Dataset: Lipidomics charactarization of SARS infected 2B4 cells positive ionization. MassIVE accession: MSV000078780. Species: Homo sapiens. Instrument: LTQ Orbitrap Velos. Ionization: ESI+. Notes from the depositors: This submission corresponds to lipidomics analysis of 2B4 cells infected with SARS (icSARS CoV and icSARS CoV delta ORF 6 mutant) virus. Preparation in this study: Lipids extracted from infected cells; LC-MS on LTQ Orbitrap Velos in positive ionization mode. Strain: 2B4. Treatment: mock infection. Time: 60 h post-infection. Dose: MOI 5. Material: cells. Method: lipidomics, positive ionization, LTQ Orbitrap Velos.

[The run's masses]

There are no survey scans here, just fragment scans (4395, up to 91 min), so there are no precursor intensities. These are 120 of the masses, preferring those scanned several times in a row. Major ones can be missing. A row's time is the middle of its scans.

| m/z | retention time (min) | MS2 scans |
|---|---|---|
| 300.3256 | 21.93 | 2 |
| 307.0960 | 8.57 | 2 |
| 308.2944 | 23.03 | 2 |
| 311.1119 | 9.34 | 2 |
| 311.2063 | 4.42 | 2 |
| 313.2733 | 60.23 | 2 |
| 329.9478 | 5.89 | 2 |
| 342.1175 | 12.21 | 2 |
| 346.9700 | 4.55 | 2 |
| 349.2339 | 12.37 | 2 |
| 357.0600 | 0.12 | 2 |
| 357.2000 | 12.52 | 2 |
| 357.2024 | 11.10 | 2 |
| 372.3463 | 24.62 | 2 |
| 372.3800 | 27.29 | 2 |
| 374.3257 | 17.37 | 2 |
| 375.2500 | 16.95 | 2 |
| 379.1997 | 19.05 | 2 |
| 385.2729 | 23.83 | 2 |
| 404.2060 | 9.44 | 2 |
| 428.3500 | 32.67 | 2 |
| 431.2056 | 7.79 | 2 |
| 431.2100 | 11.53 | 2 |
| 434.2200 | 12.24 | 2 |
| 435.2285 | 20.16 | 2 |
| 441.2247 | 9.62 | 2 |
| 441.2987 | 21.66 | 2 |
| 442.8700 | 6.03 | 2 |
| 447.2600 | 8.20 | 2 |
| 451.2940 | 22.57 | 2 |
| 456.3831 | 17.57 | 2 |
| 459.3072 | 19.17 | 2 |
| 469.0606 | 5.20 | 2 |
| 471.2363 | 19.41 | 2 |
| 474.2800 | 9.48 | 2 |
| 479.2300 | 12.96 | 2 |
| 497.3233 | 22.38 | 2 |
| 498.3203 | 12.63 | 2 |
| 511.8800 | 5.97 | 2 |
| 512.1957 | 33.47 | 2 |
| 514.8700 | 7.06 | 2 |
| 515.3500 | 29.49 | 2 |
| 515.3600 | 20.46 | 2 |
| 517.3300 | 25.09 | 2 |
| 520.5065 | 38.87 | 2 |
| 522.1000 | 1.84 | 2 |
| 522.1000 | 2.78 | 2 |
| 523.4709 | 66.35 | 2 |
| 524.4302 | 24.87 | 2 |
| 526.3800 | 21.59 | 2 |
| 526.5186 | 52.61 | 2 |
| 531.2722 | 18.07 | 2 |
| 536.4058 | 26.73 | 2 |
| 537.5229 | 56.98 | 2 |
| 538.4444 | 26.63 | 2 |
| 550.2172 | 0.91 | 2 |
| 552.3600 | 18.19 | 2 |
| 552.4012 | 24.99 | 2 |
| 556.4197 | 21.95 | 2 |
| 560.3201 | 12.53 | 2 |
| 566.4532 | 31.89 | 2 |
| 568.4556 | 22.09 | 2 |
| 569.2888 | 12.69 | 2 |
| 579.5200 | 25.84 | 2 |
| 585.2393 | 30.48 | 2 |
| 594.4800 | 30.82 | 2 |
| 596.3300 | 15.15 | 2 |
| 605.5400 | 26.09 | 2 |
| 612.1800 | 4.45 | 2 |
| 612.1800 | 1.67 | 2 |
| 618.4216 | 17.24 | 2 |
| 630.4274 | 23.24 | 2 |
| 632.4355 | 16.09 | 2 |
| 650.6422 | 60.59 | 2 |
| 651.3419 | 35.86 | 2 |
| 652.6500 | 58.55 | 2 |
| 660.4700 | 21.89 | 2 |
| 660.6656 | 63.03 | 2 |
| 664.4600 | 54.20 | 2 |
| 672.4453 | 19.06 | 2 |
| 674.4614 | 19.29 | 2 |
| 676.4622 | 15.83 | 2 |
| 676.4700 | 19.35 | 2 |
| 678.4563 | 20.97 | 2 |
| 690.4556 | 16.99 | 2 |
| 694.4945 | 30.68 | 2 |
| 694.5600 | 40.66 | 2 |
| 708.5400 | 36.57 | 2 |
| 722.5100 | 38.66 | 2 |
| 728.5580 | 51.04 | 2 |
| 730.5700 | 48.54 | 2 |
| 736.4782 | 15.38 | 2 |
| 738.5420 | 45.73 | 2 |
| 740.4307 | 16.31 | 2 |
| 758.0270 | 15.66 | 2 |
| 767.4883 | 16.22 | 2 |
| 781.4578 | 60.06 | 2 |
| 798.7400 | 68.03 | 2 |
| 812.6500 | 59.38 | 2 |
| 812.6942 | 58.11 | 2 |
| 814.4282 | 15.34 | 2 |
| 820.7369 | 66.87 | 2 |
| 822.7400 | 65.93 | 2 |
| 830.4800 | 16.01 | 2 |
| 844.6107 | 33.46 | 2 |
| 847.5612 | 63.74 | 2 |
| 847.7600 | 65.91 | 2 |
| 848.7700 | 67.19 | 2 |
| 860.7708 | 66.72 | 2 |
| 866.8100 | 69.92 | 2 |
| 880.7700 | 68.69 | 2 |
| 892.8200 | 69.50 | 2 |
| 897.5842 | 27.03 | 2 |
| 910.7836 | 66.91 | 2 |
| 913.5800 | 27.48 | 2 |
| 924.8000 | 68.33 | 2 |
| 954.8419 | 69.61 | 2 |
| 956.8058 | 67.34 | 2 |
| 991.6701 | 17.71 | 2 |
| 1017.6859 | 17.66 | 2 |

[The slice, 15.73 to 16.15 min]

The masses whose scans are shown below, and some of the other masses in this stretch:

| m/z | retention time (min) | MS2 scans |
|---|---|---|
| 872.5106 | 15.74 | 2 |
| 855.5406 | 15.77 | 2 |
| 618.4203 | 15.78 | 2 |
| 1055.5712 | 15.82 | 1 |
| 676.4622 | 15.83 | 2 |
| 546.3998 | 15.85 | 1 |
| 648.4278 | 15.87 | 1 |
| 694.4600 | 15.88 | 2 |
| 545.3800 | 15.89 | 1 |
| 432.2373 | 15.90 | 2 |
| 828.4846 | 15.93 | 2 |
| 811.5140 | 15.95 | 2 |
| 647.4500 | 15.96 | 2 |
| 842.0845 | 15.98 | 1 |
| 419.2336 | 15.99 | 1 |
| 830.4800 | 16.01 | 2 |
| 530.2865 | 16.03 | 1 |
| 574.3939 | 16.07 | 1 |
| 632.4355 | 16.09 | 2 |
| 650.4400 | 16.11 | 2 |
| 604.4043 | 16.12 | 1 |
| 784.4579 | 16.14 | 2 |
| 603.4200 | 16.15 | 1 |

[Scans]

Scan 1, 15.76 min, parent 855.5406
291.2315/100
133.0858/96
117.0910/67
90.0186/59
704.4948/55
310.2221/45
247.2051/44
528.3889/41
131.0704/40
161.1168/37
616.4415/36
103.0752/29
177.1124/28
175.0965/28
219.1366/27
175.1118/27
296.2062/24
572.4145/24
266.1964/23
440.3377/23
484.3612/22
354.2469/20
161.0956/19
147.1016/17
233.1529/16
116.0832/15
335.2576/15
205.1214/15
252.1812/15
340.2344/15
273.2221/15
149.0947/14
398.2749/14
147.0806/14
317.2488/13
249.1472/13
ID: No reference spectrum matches. Formula: undetermined. Fragments with one fitting formula: 147.1016 C7H15O3+, 133.0858 C6H13O3+, 131.0704 C6H11O3+, 117.0910 C6H13O2+, 103.0752 C5H11O2+. Possible markers: 133.0858 (polyethylene glycol unit).

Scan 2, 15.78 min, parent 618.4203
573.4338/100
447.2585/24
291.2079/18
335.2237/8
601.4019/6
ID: Composition C32H60NO10+; not identified further. This scan alone may not settle the call. Much of the strong signal is not assigned to this ion.

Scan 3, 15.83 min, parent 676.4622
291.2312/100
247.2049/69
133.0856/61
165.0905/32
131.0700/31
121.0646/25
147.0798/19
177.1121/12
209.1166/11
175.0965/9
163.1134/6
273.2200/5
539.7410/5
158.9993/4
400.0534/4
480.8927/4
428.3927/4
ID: Tentatively CCCCCCCCCc1ccc(OCCOCCOCCOCCOCCOCCOCCOCCOCCOCC=O)cc1 or a related isomer (C35H62O11, [M+NH4]+). Class: Phenol ethers.
Peak formulas, by exact mass: 291.2312 = C19H31O2+; 273.2200 = C19H29O+; 247.2049 = C17H27O+; 209.1166 = C12H17O3+; 177.1121 = C8H17O4+; 175.0965 = C8H15O4+; 165.0905 = C10H13O2+; 147.0798 = C10H11O+; 133.0856 = C6H13O3+; 131.0700 = C6H11O3+; 121.0646 = C8H9O+

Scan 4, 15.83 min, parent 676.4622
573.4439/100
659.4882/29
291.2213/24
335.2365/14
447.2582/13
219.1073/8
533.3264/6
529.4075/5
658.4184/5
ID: Composition C35H66NO11+; not identified further. This scan alone may not settle the call.

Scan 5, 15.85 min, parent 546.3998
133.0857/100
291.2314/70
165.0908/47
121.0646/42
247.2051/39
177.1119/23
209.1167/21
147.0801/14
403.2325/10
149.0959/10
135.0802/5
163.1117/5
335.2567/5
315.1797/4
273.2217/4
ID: Tentatively CCCCCCCCCc1ccc(OCCOCCOCCOCCOCCOCCOCCO)cc1 or a related isomer (C29H52O8, [M+NH4]+).
Peak formulas, by exact mass: 403.2325 = C20H35O8+; 315.1797 = C16H27O6+; 291.2314 = C19H31O2+; 273.2217 = C19H29O+; 247.2051 = C17H27O+; 209.1167 = C12H17O3+; 165.0908 = C10H13O2+; 163.1117 = C11H15O+; 149.0959 = C10H13O+; 147.0801 = C10H11O+; 135.0802 = C9H11O+; 121.0646 = C8H9O+
Candidates for C29H52O8 [M+NH4]+, with the chance of each: CCCCCCCCCc1ccc(OCCOCCOCCOCCOCCOCCOCCO)cc1 17%; CCCCCCC(C)(C)c1ccc(OCCOCCOCCOCCOCCOCCOCCO)cc1 17%; something else 66%

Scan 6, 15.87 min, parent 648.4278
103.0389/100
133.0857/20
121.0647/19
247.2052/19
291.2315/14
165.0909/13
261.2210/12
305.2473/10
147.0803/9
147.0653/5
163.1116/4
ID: Ion C33H62NO11+, likely [M+NH4]+ of C33H58O11; structure open.
Peak formulas, by exact mass: 305.2473 = C20H33O2+; 291.2315 = C19H31O2+; 261.2210 = C18H29O+; 247.2052 = C17H27O+; 165.0909 = C10H13O2+; 163.1116 = C11H15O+; 147.0803 = C10H11O+; 147.0653 = C6H11O4+; 133.0857 = C6H13O3+; 121.0647 = C8H9O+; 103.0389 = C4H7O3+
Candidates for C33H58O11 [M+NH4]+, with the chance of each: CCCCCCCCCc1ccc(OCCOCCOCCOCCOCCOCCOCCOCCOCC(=O)O)cc1 (in silico) 19%; CCC(C)CCC(CC)c1ccc(OCCOCCOCCOCCOCCOCCOCCOCCOCC(=O)O)cc1 5%; something else 76%

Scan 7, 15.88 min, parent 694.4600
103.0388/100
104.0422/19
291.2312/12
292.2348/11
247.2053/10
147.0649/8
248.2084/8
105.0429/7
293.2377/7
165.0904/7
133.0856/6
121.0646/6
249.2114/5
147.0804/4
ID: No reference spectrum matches. Formula: undetermined. Fragments with one fitting formula: 121.0646 C8H9O+, 103.0388 C4H7O3+.

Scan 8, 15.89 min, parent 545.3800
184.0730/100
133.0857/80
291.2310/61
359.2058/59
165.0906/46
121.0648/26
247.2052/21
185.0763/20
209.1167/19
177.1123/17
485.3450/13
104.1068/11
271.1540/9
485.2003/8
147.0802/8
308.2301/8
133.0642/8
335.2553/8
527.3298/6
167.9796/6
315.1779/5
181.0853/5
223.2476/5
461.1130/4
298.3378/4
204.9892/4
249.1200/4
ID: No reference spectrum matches. Formula: undetermined. Fragments with one fitting formula: 121.0648 C8H9O+, 104.1068 C5H14NO+.

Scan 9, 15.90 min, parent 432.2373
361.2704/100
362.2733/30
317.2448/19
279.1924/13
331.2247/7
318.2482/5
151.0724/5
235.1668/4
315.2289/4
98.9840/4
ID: Ion formula probably C24H34NO6+. This scan alone may not settle the call.

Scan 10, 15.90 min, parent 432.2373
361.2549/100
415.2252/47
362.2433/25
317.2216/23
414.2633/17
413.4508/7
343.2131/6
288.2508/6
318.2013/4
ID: Ion formula probably C24H34NO6+. This scan alone may not settle the call. Much of the strong signal is not assigned to this ion.

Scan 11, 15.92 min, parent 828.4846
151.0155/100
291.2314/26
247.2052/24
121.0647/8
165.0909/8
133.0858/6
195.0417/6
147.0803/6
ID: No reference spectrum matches. Formula: undetermined. Fragments with one fitting formula: 133.0858 C6H13O3+, 121.0647 C8H9O+.

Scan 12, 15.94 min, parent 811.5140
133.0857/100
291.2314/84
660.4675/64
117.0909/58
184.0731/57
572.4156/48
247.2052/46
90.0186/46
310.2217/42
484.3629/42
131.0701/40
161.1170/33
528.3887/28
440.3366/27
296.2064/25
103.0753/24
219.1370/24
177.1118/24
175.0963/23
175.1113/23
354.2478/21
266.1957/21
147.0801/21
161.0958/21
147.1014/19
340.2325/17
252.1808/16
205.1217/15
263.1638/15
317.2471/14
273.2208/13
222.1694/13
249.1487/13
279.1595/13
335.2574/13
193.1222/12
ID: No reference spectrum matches. Formula: undetermined. Fragments with one fitting formula: 147.1014 C7H15O3+, 131.0701 C6H11O3+, 117.0909 C6H13O2+, 103.0753 C5H11O2+.

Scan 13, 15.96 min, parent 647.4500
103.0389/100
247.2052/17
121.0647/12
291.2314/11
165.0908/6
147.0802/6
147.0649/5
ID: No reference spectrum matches. Formula candidates: C38H63O8+, score 0.88. If right, neutral C38H62O8, [M+H]+. If C38H63O8+: assigned ions: 291.2314 C19H31O2+, 247.2052 C17H27O+, 165.0908 C10H13O2+, 147.0802 C10H11O+, 147.0649 C6H11O4+, 121.0647 C8H9O+, 103.0389 C4H7O3+.

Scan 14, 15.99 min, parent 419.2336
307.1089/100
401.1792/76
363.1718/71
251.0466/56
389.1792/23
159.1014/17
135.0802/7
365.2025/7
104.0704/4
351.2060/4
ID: Composition C24H36O4P+; not identified further. Class: Organic phosphoric acids and derivatives. May be an in-source fragment.
Peak formulas, by exact mass: 363.1718 = C20H28O4P+ (loss of C4H8); 307.1089 = C16H20O4P+; 251.0466 = C12H12O4P+; 135.0802 = C9H11O+

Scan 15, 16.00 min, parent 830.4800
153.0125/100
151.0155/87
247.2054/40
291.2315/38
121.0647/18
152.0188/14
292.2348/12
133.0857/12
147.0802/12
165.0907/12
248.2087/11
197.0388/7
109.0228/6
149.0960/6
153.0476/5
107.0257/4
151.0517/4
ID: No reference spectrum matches. Formula: undetermined. Fragments with one fitting formula: 149.0960 C10H13O+, 121.0647 C8H9O+.

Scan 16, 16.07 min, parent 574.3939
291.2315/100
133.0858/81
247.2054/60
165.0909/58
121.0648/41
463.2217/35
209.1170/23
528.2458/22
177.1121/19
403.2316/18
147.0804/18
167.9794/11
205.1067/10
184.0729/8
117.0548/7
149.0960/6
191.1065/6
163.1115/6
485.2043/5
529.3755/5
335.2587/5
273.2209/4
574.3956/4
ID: Tentatively CCCCCCCCCc1ccc(OCCOCCOCCOCCOCCOCCOCCC(=O)O)cc1 (C30H52O9, [M+NH4]+).
Peak formulas, by exact mass: 574.3956 = precursor; 529.3755 = C29H53O8+ (loss of CH3NO); 403.2316 = C20H35O8+; 335.2587 = C21H35O3+; 291.2315 = C19H31O2+; 273.2209 = C19H29O+; 247.2054 = C17H27O+; 209.1170 = C12H17O3+; 205.1067 = C9H17O5+; 191.1065 = C12H15O2+; 177.1121 = C8H17O4+; 165.0909 = C10H13O2+; 163.1115 = C11H15O+; 149.0960 = C10H13O+; 147.0804 = C10H11O+; 133.0858 = C6H13O3+; 121.0648 = C8H9O+; 117.0548 = C5H9O3+
Candidates for C30H52O9 [M+NH4]+, with the chance of each: CCCCCCCCCc1ccc(OCCOCCOCCOCCOCCOCCOCCC(=O)O)cc1 56%; CCCCCCCCCc1ccc(OCCOCCOCCOCCOCCOCCOCC(=O)OC)cc1 4%; something else 40%

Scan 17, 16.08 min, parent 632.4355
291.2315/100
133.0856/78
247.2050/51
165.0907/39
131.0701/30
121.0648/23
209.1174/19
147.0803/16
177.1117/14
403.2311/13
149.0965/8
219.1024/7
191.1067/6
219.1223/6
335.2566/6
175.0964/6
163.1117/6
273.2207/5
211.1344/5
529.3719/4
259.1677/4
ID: Ion C33H62NO10+, likely [M+NH4]+ of C33H58O10; structure open.
Peak formulas, by exact mass: 529.3719 = C29H53O8+; 403.2311 = C20H35O8+; 335.2566 = C21H35O3+; 291.2315 = C19H31O2+; 273.2207 = C19H29O+; 259.1677 = C17H23O2+; 247.2050 = C17H27O+; 219.1223 = C10H19O5+; 219.1024 = C13H15O3+; 209.1174 = C12H17O3+; 191.1067 = C12H15O2+; 177.1117 = C8H17O4+; 175.0964 = C8H15O4+; 165.0907 = C10H13O2+; 163.1117 = C11H15O+; 149.0965 = C10H13O+; 147.0803 = C10H11O+; 133.0856 = C6H13O3+; 131.0701 = C6H11O3+; 121.0648 = C8H9O+
Candidates for C33H58O10 [M+NH4]+, with the chance of each: CCCCCCCCCc1ccc(OCCOCCOCCOCCOCCOCCOCCOCCC(=O)OC)cc1 48%; CCCCCCCCCc1ccc(OCCOCCOCCOCCOCCOCCOCCOCCOCC=O)cc1 7%; CCCCCCCCCc1ccc(OCCOCCOCCOCCOCCOCCOCCOCCOC(C)=O)cc1 4%; something else 41%

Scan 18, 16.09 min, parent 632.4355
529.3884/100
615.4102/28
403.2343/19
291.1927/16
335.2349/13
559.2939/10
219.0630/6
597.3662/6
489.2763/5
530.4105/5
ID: Ion formula probably C33H62NO10+. This scan alone may not settle the call. Much of the strong signal is not assigned to this ion.

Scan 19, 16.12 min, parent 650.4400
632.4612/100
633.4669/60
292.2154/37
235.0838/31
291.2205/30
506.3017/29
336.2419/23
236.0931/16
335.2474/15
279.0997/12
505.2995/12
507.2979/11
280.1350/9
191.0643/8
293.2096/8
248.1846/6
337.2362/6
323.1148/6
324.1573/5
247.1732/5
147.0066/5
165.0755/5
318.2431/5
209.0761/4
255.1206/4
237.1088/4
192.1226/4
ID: Ion formula probably C40H60NO6+. This scan alone may not settle the call. Much of the strong signal is not assigned to this ion.

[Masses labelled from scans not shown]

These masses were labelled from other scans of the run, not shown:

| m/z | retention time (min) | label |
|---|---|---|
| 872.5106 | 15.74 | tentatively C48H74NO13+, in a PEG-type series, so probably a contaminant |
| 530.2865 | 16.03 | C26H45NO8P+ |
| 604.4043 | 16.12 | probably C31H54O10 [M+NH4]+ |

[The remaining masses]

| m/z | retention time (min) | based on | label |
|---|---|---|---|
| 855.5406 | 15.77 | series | likely an ethoxylated polymer, in a series 44.026 Da apart in neutral mass |
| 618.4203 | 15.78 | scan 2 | probably C32H60NO10+ (the spectrum may be mixed), in a PEG-type series, so probably a contaminant |
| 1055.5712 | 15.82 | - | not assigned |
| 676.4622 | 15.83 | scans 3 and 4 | tentatively CCCCCCCCCc1ccc(OCCOCCOCCOCCOCCOCCOCCOCCOCCOCC=O)cc1 or an isomer, C35H62O11 [M+NH4]+, usually a lab contaminant |
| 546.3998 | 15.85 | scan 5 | tentatively CCCCCCCCCc1ccc(OCCOCCOCCOCCOCCOCCOCCO)cc1 or an isomer, C29H52O8 [M+NH4]+, usually a lab contaminant |
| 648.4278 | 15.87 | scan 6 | probably C33H58O11 [M+NH4]+ |
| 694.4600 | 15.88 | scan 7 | not assigned |
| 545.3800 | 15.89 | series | likely an ethoxylated polymer, in a series 44.026 Da apart in neutral mass |
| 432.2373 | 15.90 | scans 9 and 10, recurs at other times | tentatively C24H34NO6+ (perhaps background, or a peak's tail) |
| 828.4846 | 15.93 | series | likely an ethoxylated polymer, in a series 44.026 Da apart in neutral mass |
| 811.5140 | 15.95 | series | likely an ethoxylated polymer, in a series 44.026 Da apart in neutral mass |
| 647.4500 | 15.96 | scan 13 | not assigned |
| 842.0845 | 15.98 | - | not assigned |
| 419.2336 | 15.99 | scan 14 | C24H36O4P+ |
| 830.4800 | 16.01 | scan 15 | not assigned |
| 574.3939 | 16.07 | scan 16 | tentatively CCCCCCCCCc1ccc(OCCOCCOCCOCCOCCOCCOCCC(=O)O)cc1, C30H52O9 [M+NH4]+, usually a lab contaminant |
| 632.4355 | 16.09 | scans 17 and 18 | probably C33H58O10 [M+NH4]+, in a PEG-type series, so probably a contaminant |
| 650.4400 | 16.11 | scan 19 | tentatively C40H60NO6+ (the spectrum may be mixed) |
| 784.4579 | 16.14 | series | likely an ethoxylated polymer, in a series 44.026 Da apart in neutral mass |
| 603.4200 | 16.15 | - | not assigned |